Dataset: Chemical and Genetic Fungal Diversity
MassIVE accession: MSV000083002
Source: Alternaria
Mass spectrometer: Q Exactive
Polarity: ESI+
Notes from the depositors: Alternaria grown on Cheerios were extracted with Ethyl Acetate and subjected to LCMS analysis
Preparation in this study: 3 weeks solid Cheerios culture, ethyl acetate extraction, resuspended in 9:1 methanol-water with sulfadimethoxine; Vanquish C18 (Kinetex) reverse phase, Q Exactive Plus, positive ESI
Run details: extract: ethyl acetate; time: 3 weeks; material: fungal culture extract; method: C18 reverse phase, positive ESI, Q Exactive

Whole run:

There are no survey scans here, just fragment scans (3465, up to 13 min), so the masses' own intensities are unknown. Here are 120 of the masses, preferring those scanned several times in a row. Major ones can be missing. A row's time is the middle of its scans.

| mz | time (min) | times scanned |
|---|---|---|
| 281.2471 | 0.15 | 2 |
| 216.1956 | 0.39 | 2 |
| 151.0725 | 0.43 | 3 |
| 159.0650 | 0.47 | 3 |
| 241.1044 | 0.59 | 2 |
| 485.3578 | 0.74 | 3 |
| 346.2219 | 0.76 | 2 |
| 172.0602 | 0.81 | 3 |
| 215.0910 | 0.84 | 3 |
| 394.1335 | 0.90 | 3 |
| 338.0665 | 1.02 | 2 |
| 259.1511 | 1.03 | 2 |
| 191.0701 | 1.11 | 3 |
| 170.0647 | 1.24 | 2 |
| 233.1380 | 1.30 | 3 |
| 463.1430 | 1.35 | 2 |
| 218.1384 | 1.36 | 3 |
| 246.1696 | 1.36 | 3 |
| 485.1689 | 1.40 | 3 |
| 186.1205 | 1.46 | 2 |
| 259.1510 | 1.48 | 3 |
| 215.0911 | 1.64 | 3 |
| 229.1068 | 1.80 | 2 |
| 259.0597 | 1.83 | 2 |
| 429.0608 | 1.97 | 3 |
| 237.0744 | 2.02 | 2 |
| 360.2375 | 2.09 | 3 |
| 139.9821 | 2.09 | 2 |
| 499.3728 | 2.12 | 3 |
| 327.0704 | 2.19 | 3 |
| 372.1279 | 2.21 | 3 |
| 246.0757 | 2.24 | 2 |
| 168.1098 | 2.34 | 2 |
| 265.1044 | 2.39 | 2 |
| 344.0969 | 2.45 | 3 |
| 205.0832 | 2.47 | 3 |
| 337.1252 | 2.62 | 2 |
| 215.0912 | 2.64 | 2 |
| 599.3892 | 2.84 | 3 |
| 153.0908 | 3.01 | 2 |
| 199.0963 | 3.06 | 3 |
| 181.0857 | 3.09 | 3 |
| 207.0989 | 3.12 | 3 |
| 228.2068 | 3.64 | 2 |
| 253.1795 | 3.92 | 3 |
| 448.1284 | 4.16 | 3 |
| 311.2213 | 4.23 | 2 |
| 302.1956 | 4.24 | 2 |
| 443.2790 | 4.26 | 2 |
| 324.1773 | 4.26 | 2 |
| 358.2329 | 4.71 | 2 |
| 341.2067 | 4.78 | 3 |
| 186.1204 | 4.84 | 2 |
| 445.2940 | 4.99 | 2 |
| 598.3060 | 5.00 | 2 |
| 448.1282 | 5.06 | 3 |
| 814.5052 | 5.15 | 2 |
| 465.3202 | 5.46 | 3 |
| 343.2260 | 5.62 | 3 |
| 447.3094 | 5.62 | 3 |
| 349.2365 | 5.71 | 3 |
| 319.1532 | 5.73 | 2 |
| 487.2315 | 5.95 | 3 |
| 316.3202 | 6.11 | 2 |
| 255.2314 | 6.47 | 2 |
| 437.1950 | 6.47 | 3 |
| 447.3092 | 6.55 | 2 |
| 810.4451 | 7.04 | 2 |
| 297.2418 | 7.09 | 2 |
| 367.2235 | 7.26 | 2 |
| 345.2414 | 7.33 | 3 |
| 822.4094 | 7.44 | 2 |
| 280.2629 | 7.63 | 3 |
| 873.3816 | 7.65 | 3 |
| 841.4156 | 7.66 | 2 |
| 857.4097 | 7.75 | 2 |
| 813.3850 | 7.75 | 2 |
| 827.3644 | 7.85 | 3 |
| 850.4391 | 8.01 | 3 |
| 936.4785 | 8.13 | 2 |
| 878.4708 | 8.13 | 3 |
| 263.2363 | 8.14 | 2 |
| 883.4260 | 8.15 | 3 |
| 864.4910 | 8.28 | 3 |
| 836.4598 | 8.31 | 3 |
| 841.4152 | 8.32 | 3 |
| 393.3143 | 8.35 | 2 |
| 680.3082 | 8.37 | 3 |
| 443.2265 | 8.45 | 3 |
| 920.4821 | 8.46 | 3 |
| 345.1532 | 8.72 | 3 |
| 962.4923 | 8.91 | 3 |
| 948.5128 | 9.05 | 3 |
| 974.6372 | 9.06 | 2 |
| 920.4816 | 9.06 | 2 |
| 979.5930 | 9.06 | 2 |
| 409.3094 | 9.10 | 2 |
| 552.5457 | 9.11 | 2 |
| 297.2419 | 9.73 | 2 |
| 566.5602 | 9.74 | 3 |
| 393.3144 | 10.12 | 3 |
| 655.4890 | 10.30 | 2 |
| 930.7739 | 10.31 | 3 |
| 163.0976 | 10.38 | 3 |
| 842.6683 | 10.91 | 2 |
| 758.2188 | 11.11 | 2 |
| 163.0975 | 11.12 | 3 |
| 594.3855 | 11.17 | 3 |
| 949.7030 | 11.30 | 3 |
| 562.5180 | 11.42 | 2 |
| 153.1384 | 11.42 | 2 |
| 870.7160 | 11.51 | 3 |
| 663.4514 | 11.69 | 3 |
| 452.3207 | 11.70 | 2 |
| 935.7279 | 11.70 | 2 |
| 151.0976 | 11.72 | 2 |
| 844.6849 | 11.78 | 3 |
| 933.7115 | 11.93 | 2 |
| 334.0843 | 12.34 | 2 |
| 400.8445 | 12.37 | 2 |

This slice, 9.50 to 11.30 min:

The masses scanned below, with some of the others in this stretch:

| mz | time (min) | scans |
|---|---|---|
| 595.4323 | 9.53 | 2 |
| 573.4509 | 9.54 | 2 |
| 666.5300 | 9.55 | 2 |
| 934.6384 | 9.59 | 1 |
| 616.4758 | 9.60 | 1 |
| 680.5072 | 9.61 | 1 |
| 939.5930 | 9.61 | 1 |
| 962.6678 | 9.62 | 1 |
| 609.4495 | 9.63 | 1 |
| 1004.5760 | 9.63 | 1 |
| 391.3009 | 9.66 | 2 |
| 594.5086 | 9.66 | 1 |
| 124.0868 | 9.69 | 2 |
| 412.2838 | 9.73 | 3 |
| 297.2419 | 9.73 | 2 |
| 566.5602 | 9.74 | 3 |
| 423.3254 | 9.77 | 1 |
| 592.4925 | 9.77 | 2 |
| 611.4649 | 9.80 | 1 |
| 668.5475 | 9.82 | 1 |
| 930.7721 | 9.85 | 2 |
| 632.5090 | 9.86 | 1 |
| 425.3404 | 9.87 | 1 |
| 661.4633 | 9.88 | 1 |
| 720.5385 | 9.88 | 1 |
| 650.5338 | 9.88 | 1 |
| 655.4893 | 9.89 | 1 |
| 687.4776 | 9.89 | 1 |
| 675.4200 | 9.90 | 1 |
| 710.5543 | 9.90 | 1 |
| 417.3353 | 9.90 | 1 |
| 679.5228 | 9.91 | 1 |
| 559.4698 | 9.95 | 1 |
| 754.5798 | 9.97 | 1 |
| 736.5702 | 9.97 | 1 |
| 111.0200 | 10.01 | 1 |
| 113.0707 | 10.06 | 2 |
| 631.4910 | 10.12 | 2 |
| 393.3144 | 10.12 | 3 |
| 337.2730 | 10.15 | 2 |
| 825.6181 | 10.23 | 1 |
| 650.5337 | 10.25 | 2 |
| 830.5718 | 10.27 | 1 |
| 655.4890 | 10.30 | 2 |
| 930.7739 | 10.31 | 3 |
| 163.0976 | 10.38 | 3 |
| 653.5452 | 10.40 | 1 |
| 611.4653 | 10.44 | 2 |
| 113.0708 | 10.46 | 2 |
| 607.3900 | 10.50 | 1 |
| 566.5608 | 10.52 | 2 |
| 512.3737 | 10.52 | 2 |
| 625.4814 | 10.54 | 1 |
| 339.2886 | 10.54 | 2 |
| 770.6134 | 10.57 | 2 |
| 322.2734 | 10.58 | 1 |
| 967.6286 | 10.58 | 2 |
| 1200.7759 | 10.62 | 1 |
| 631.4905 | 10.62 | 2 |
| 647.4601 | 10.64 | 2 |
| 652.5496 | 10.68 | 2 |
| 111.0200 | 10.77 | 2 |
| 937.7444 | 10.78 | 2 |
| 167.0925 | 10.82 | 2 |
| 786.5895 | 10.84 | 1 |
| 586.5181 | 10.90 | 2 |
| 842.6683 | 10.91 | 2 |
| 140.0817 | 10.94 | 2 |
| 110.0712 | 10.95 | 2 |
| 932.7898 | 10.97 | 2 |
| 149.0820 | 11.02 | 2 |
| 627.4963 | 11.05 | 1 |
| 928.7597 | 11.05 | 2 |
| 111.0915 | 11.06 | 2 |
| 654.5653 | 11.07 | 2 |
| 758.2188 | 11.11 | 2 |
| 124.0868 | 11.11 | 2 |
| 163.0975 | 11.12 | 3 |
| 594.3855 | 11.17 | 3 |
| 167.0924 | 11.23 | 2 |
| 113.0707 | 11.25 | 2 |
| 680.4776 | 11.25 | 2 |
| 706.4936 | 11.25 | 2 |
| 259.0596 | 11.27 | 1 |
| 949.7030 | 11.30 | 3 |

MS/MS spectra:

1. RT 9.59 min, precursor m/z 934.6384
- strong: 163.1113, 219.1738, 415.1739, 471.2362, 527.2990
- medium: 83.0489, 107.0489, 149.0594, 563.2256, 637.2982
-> Likely CC(C)(C)c1cc(CCC(=O)OCC(CO)(COC(=O)CCc2cc(C(C)(C)C)c(O)c(C(C)(C)C)c2)COC(=O)CCc2cc(C(C)(C)C)c(O)c(C(C)(C)C)c2)cc(C(C)(C)C)c1O (C56H84O10, [M+NH4]+).
Peak assignments:
m/z 637.2982 C36H45O10+
m/z 527.2990 C31H43O7+
m/z 471.2362 C27H35O7+
m/z 415.1739 C23H27O7+
m/z 219.1738 C15H23O+ (piece *Cc1cc(C(C)(C)C)c(O)c(C(C)(C)C)c1)
m/z 163.1113 C11H15O+
m/z 149.0594 C9H9O2+
m/z 107.0489 C7H7O+ hydroxybenzyl
m/z 83.0489 C5H7O+
Structure candidates for C56H84O10 [M+NH4]+, most likely first:
CC(C)(C)c1cc(CCC(=O)OCC(CO)(COC(=O)CCc2cc(C(C)(C)C)c(O)c(C(C)(C)C)c2)COC(=O)CCc2cc(C(C)(C)C)c(O)c(C(C)(C)C)c2)cc(C(C)(C)C)c1O 75%
none of these 25%

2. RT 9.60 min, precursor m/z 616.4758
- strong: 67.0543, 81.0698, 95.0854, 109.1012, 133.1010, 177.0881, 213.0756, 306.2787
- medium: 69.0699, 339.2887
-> Low-mass fragments fit 133.1010 C10H13+, 109.1012 C8H13+, 95.0854 C7H11+, 81.0698 C6H9+, 69.0699 C5H9+, 67.0543 C5H7+. Formula: undetermined. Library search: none.

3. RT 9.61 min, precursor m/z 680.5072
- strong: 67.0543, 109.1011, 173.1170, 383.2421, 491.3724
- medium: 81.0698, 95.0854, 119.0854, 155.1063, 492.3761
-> Tentative composition C39H70NO8+.
Peak assignments:
m/z 491.3724 C30H51O5+
m/z 383.2421 C21H35O6+
m/z 173.1170 C9H17O3+
m/z 155.1063 C9H15O2+
m/z 119.0854 C9H11+
m/z 109.1011 C8H13+
m/z 95.0854 C7H11+
m/z 81.0698 C6H9+
m/z 67.0543 C5H7+

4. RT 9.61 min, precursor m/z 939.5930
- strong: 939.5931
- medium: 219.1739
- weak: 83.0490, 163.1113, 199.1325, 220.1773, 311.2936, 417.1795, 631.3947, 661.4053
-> Comes out with scan 1, and together they fit one molecule, C56H84O10, as [M+NH4]+ there and [M+Na]+ here. Tentatively CC(C)(C)c1cc(CCC(=O)OCC(CO)(COC(=O)CCc2cc(C(C)(C)C)c(O)c(C(C)(C)C)c2)COC(=O)CCc2cc(C(C)(C)C)c(O)c(C(C)(C)C)c2)cc(C(C)(C)C)c1O (C56H84O10, [M+Na]+).
Peak assignments:
m/z 939.5931 precursor
m/z 661.4053 C39H58NaO7+
m/z 631.3947 C38H56NaO6+
m/z 311.2936 C20H39O2+
m/z 219.1739 C15H23O+
m/z 199.1325 C11H19O3+
m/z 163.1113 C11H15O+
m/z 83.0490 C5H7O+
Structure candidates for C56H84O10 [M+Na]+, most likely first:
CC(C)(C)c1cc(CCC(=O)OCC(CO)(COC(=O)CCc2cc(C(C)(C)C)c(O)c(C(C)(C)C)c2)COC(=O)CCc2cc(C(C)(C)C)c(O)c(C(C)(C)C)c2)cc(C(C)(C)C)c1O 56%
none of these 44%

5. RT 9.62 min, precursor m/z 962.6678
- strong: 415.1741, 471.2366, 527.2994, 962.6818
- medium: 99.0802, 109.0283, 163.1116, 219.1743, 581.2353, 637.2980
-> Low-mass fragments fit 163.1116 C11H15O+, 109.0283 C6H5O2+, 99.0802 C6H11O+. Formula: undetermined. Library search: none.

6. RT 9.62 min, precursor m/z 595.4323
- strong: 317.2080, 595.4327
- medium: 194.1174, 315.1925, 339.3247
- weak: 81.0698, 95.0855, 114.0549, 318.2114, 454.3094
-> Likely formula C36H60O5 ([M+Na]+, ion C36H60NaO5+). This scan alone may not settle the call.
Peak assignments:
m/z 595.4327 precursor
m/z 339.3247 C22H43O2+
m/z 317.2080 C18H30NaO3+
m/z 315.1925 C18H28NaO3+
m/z 95.0855 C7H11+
m/z 81.0698 C6H9+

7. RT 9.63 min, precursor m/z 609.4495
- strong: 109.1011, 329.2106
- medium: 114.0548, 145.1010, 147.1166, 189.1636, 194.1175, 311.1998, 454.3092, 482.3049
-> Likely formula C39H60O5 ([M+H]+, ion C39H61O5+). This scan alone may not settle the call.
Peak assignments:
m/z 329.2106 C21H29O3+
m/z 311.1998 C21H27O2+
m/z 189.1636 C14H21+
m/z 147.1166 C11H15+
m/z 145.1010 C11H13+
m/z 109.1011 C8H13+

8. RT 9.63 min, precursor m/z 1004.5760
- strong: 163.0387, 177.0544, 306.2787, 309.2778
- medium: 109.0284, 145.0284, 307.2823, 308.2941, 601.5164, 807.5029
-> Low-mass fragments fit 109.0284 C6H5O2+. Formula: undetermined. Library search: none.

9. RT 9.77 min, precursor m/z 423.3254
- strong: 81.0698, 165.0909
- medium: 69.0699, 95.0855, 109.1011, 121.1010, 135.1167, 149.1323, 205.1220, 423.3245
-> The ion is C29H43O2+. Class: Prenol lipids.
Peak assignments:
m/z 423.3245 precursor
m/z 205.1220 C13H17O2+
m/z 165.0909 C10H13O2+
m/z 149.1323 C11H17+
m/z 135.1167 C10H15+
m/z 109.1011 C8H13+
m/z 95.0855 C7H11+
m/z 81.0698 C6H9+
m/z 69.0699 C5H9+

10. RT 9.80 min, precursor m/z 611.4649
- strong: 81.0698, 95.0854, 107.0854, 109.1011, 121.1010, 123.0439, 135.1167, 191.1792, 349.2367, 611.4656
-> Tentative composition C39H63O5+. This ion alone may not settle the call.
Peak assignments:
m/z 611.4656 precursor
m/z 349.2367 C21H33O4+
m/z 191.1792 C14H23+
m/z 135.1167 C10H15+
m/z 123.0439 C7H7O2+
m/z 109.1011 C8H13+
m/z 107.0854 C8H11+
m/z 95.0854 C7H11+
m/z 81.0698 C6H9+

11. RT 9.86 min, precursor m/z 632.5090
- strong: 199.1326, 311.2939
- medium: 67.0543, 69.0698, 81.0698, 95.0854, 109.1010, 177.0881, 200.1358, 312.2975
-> Tentative composition C35H70NO8+.
Peak assignments:
m/z 311.2939 C20H39O2+
m/z 199.1326 C11H19O3+
m/z 109.1010 C8H13+
m/z 95.0854 C7H11+
m/z 81.0698 C6H9+
m/z 69.0698 C5H9+
m/z 67.0543 C5H7+
Structure candidates for C35H66O8 [M+NH4]+, most likely first:
Gardnerilin A, CCCCCCCCCCCCC(O)C(O)CCC(O)C(O)CCCCCCC(O)CCCC(O)CC1=CC(C)OC1=O 7%
CCCCCCCCCCCCC(O)C(O)CCC(O)C(O)CCCCC(O)CCCCCC(O)CC1=CC(C)OC1=O 6%
CCCCCCCCCCCCC(O)C(O)CCC(O)C(O)CCCCCC(O)CCCCC(O)CC1=CC(C)OC1=O 4%
none of these 83%

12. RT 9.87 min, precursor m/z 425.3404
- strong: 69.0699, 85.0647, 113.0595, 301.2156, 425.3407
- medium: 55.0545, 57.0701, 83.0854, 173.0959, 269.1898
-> Likely formula C29H44O2 ([M+H]+, ion C29H45O2+). Class: Steroids and steroid derivatives.
Peak assignments:
m/z 425.3407 precursor
m/z 301.2156 C20H29O2+
m/z 269.1898 C19H25O+
m/z 173.0959 C12H13O+
m/z 113.0595 C6H9O2+
m/z 85.0647 C5H9O+
m/z 83.0854 C6H11+
m/z 69.0699 C5H9+
m/z 57.0701 C4H9+
m/z 55.0545 C4H7+

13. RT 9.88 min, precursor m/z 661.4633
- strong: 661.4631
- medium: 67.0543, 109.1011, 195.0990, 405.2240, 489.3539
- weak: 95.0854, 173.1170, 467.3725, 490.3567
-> Tentative composition C37H66NaO8+.
Peak assignments:
m/z 661.4631 precursor
m/z 489.3539 C28H50NaO5+
m/z 467.3725 C28H51O5+
m/z 405.2240 C21H34NaO6+
m/z 195.0990 C9H16NaO3+
m/z 173.1170 C9H17O3+
m/z 109.1011 C8H13+
m/z 95.0854 C7H11+
m/z 67.0543 C5H7+

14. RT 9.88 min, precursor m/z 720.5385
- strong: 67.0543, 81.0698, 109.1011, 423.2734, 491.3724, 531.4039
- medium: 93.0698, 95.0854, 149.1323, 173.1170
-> Likely formula C42H70O8 ([M+NH4]+, ion C42H74NO8+).
Peak assignments:
m/z 531.4039 C33H55O5+
m/z 491.3724 C30H51O5+
m/z 423.2734 C24H39O6+
m/z 173.1170 C9H17O3+
m/z 149.1323 C11H17+
m/z 109.1011 C8H13+
m/z 95.0854 C7H11+
m/z 93.0698 C7H9+
m/z 81.0698 C6H9+
m/z 67.0543 C5H7+

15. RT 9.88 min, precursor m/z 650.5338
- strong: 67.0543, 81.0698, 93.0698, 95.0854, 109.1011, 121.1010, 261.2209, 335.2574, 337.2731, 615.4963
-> Tentative composition C39H72NO6+.
Peak assignments:
m/z 615.4963 C39H67O5+ (H2O + NH3 lost)
m/z 337.2731 C21H37O3+
m/z 335.2574 C21H35O3+
m/z 261.2209 C18H29O+
m/z 109.1011 C8H13+
m/z 95.0854 C7H11+
m/z 93.0698 C7H9+
m/z 81.0698 C6H9+
m/z 67.0543 C5H7+

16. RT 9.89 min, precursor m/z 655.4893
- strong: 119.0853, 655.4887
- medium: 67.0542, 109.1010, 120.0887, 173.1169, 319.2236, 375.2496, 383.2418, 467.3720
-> Tentative composition C39H68NaO6+.
Peak assignments:
m/z 655.4887 precursor
m/z 467.3720 C28H51O5+
m/z 383.2418 C21H35O6+
m/z 375.2496 C21H36NaO4+
m/z 319.2236 C18H32NaO3+
m/z 173.1169 C9H17O3+
m/z 119.0853 C9H11+
m/z 109.1010 C8H13+
m/z 67.0542 C5H7+

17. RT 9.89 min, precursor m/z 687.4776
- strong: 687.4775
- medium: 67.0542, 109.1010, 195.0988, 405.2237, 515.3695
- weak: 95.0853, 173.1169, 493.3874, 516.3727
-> Tentative composition C39H68NaO8+.
Peak assignments:
m/z 687.4775 precursor
m/z 515.3695 C30H52NaO5+
m/z 405.2237 C21H34NaO6+
m/z 195.0988 C9H16NaO3+
m/z 173.1169 C9H17O3+
m/z 109.1010 C8H13+
m/z 95.0853 C7H11+
m/z 67.0542 C5H7+

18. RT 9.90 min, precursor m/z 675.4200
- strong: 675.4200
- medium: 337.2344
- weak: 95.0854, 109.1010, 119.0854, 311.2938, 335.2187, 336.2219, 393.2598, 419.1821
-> Low-mass fragments fit 119.0854 C9H11+, 109.1010 C8H13+, 95.0854 C7H11+. Formula: undetermined. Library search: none.

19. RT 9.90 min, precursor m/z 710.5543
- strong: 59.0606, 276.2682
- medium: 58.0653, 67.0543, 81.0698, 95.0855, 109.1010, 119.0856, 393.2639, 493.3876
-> Tentative composition C41H76NO8+. This scan alone may not settle the call.
Peak assignments:
m/z 493.3876 C30H53O5+
m/z 393.2639 C23H37O5+
m/z 276.2682 C19H34N+
m/z 119.0856 C9H11+
m/z 109.1010 C8H13+
m/z 95.0855 C7H11+
m/z 81.0698 C6H9+
m/z 67.0543 C5H7+
m/z 58.0653 C3H8N+

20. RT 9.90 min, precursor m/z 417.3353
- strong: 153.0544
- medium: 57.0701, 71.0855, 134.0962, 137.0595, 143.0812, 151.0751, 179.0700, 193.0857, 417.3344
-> Tentative composition C27H45O3+.
Peak assignments:
m/z 417.3344 precursor
m/z 193.0857 C11H13O3+
m/z 179.0700 C10H11O3+
m/z 153.0544 C8H9O3+
m/z 151.0751 C9H11O2+
m/z 137.0595 C8H9O2+
m/z 71.0855 C5H11+
m/z 57.0701 C4H9+

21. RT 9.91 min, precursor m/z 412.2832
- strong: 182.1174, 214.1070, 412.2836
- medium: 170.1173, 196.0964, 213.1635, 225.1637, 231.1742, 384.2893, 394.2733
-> The ion is C26H38NO3+. Class: Prenol lipids.
Peak assignments:
m/z 412.2836 precursor
m/z 394.2733 C26H36NO2+ (H2O lost)
m/z 384.2893 C25H38NO2+ (CO lost)
m/z 231.1742 C16H23O+
m/z 225.1637 C17H21+
m/z 213.1635 C16H21+
m/z 196.0964 C10H14NO3+
m/z 182.1174 C10H16NO2+
m/z 170.1173 C9H16NO2+

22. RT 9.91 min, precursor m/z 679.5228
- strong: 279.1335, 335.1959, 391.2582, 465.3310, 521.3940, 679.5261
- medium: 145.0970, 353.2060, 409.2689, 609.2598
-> Low-mass fragments fit 145.0970 C6H13N2O2+. Candidate ion formulas, none certain: C39H71N2O7+, score 0.10. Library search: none.

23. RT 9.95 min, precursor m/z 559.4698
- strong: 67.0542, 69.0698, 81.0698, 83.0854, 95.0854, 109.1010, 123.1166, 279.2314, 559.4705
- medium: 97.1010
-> Tentative composition C36H63O4+.
Peak assignments:
m/z 559.4705 precursor
m/z 279.2314 C18H31O2+
m/z 123.1166 C9H15+
m/z 109.1010 C8H13+
m/z 97.1010 C7H13+
m/z 95.0854 C7H11+
m/z 83.0854 C6H11+
m/z 81.0698 C6H9+
m/z 69.0698 C5H9+
m/z 67.0542 C5H7+

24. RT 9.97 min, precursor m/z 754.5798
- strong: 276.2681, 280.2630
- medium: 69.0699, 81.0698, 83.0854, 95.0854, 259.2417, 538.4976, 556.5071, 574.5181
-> Likely formula C43H79NO9 ([M+H]+, ion C43H80NO9+).
Peak assignments:
m/z 574.5181 C37H68NO3+
m/z 556.5071 C37H66NO2+
m/z 280.2630 C18H34NO+
m/z 276.2681 C19H34N+
m/z 259.2417 C19H31+
m/z 95.0854 C7H11+
m/z 83.0854 C6H11+
m/z 81.0698 C6H9+
m/z 69.0699 C5H9+

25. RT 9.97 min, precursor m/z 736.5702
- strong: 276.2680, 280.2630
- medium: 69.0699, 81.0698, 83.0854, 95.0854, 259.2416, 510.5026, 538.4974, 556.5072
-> Appears at about the same time as scan 24, and the two masses fit one molecule, C43H79NO9, as [M+H]+ there and [M+H-H2O]+ here. So this ion is probably C43H78NO8+.
Peak assignments:
m/z 556.5072 C37H66NO2+
m/z 538.4974 C37H64NO+
m/z 510.5026 C36H64N+
m/z 280.2630 C18H34NO+
m/z 276.2680 C19H34N+
m/z 259.2416 C19H31+
m/z 95.0854 C7H11+
m/z 83.0854 C6H11+
m/z 81.0698 C6H9+
m/z 69.0699 C5H9+

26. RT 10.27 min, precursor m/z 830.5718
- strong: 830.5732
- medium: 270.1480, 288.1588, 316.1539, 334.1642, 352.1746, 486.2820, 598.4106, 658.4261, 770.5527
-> Losses from the precursor: C2H4O2 to 770.5527. Formula: undetermined. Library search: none.

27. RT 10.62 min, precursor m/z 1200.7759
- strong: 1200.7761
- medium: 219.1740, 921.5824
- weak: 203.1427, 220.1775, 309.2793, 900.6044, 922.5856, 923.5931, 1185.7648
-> Likely Antioxidant 1010, CC(C)(C)c1cc(CCC(=O)OCC(COC(=O)CCc2cc(C(C)(C)C)c(O)c(C(C)(C)C)c2)(COC(=O)CCc2cc(C(C)(C)C)c(O)c(C(C)(C)C)c2)COC(=O)CCc2cc(C(C)(C)C)c(O)c(C(C)(C)C)c2)cc(C(C)(C)C)c1O (C73H108O12, [M+Na]+). The selected precursor is its M+1 isotope peak.

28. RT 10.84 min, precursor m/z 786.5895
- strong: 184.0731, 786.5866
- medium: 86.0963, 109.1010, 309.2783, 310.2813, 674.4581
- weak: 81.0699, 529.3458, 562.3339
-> Low-mass fragments fit 109.1010 C8H13+, 86.0963 C5H12N+. Formula: undetermined. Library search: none.

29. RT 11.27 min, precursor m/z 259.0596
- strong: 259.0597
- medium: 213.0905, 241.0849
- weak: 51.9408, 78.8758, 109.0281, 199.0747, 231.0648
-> Tentative composition C14H11O5+.

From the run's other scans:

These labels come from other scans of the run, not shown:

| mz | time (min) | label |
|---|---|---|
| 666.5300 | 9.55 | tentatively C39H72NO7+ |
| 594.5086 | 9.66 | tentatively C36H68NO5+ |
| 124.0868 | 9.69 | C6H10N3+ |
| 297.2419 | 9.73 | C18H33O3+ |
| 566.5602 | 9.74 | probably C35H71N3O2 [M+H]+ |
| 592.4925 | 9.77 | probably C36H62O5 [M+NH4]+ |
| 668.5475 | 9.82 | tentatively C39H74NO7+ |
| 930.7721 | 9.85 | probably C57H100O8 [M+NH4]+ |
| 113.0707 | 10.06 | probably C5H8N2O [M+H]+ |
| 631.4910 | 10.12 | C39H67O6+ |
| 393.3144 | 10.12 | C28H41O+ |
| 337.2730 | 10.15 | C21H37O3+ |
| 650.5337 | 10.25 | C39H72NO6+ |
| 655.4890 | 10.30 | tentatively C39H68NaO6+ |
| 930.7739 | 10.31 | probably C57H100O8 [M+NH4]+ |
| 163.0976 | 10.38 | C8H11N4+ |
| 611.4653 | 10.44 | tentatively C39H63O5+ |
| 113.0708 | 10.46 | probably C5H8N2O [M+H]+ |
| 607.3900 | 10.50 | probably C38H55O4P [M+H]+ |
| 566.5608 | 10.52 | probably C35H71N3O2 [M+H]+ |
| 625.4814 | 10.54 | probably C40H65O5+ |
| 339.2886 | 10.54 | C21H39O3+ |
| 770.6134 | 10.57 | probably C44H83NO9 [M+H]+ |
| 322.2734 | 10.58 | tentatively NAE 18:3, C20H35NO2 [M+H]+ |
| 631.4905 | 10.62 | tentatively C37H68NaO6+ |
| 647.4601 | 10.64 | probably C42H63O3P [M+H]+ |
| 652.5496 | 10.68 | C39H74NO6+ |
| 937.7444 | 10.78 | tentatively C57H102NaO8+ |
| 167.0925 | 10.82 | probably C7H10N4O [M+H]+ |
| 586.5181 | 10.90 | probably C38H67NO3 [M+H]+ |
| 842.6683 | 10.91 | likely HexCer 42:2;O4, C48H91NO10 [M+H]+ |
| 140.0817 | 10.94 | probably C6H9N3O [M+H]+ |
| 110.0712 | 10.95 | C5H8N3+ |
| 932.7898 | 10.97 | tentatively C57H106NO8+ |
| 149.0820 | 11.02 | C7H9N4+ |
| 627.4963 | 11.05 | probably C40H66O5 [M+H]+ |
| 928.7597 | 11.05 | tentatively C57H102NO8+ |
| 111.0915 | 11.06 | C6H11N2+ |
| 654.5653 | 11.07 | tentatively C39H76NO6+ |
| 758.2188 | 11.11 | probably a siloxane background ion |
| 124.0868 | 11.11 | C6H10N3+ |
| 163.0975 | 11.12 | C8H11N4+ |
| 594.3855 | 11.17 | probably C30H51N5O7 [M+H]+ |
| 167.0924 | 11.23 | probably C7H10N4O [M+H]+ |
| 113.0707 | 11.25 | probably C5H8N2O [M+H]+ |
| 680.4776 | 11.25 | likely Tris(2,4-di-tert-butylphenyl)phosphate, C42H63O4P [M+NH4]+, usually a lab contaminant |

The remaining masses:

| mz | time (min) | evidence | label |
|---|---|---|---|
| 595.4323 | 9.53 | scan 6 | probably C36H60O5 [M+Na]+ |
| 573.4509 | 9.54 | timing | probably [M+H]+ of the molecule that gives 595.4323 (C36H60O5) |
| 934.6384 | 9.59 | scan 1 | likely CC(C)(C)c1cc(CCC(=O)OCC(CO)(COC(=O)CCc2cc(C(C)(C)C)c(O)c(C(C)(C)C)c2)COC(=O)CCc2cc(C(C)(C)C)c(O)c(C(C)(C)C)c2)cc(C(C)(C)C)c1O, C56H84O10 [M+NH4]+, usually a lab contaminant |
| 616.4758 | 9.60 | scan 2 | unassigned |
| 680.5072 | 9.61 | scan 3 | tentatively C39H70NO8+ |
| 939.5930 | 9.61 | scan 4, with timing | probably [M+Na]+ of the molecule that gives 934.6384 (C56H84O10), usually a lab contaminant |
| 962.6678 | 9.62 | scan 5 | unassigned |
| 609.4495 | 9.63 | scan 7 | probably C39H60O5 [M+H]+ |
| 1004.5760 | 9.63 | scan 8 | unassigned |
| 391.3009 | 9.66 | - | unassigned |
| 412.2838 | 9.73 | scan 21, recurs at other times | C26H38NO3+ (perhaps background, or a peak's tail) |
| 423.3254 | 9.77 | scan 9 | C29H43O2+ |
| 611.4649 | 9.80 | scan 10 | tentatively C39H63O5+ |
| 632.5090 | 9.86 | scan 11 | tentatively C35H70NO8+ |
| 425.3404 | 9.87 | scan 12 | probably C29H44O2 [M+H]+ |
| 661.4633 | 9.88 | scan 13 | tentatively C37H66NaO8+ |
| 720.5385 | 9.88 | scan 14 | probably C42H70O8 [M+NH4]+ |
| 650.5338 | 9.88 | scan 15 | tentatively C39H72NO6+ |
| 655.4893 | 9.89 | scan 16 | tentatively C39H68NaO6+ |
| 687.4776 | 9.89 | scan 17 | tentatively C39H68NaO8+ |
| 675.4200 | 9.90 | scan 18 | unassigned |
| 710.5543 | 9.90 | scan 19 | tentatively C41H76NO8+ |
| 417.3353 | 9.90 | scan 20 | tentatively C27H45O3+ |
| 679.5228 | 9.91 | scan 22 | unassigned |
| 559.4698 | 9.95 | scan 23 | tentatively C36H63O4+ |
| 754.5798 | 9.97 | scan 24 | probably C43H79NO9 [M+H]+ |
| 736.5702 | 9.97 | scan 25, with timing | probably [M+H-H2O]+ of the molecule that gives 754.5798 (C43H79NO9) |
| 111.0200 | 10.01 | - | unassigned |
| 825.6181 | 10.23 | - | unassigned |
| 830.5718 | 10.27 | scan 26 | unassigned |
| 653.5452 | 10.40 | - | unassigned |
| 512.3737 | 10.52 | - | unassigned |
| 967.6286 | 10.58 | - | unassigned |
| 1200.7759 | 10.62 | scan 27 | perhaps an isotope peak of C73H108NaO12+ |
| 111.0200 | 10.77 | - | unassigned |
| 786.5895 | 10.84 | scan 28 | unassigned |
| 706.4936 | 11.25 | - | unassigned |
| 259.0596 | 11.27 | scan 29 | tentatively C14H11O5+ |
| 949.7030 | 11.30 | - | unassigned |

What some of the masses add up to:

- At 9.53 min, 2 masses probably come from one molecule, C36H60O5: 595.4323 [M+Na]+ and 573.4509 [M+H]+.
- At 9.59 min, 2 masses probably come from one molecule, likely CC(C)(C)c1cc(CCC(=O)OCC(CO)(COC(=O)CCc2cc(C(C)(C)C)c(O)c(C(C)(C)C)c2)COC(=O)CCc2cc(C(C)(C)C)c(O)c(C(C)(C)C)c2)cc(C(C)(C)C)c1O (C56H84O10), usually a lab contaminant: 934.6384 [M+NH4]+ and 939.5930 [M+Na]+.
- At 9.97 min, 2 masses probably come from one molecule, C43H79NO9: 754.5798 [M+H]+ and 736.5702 [M+H-H2O]+.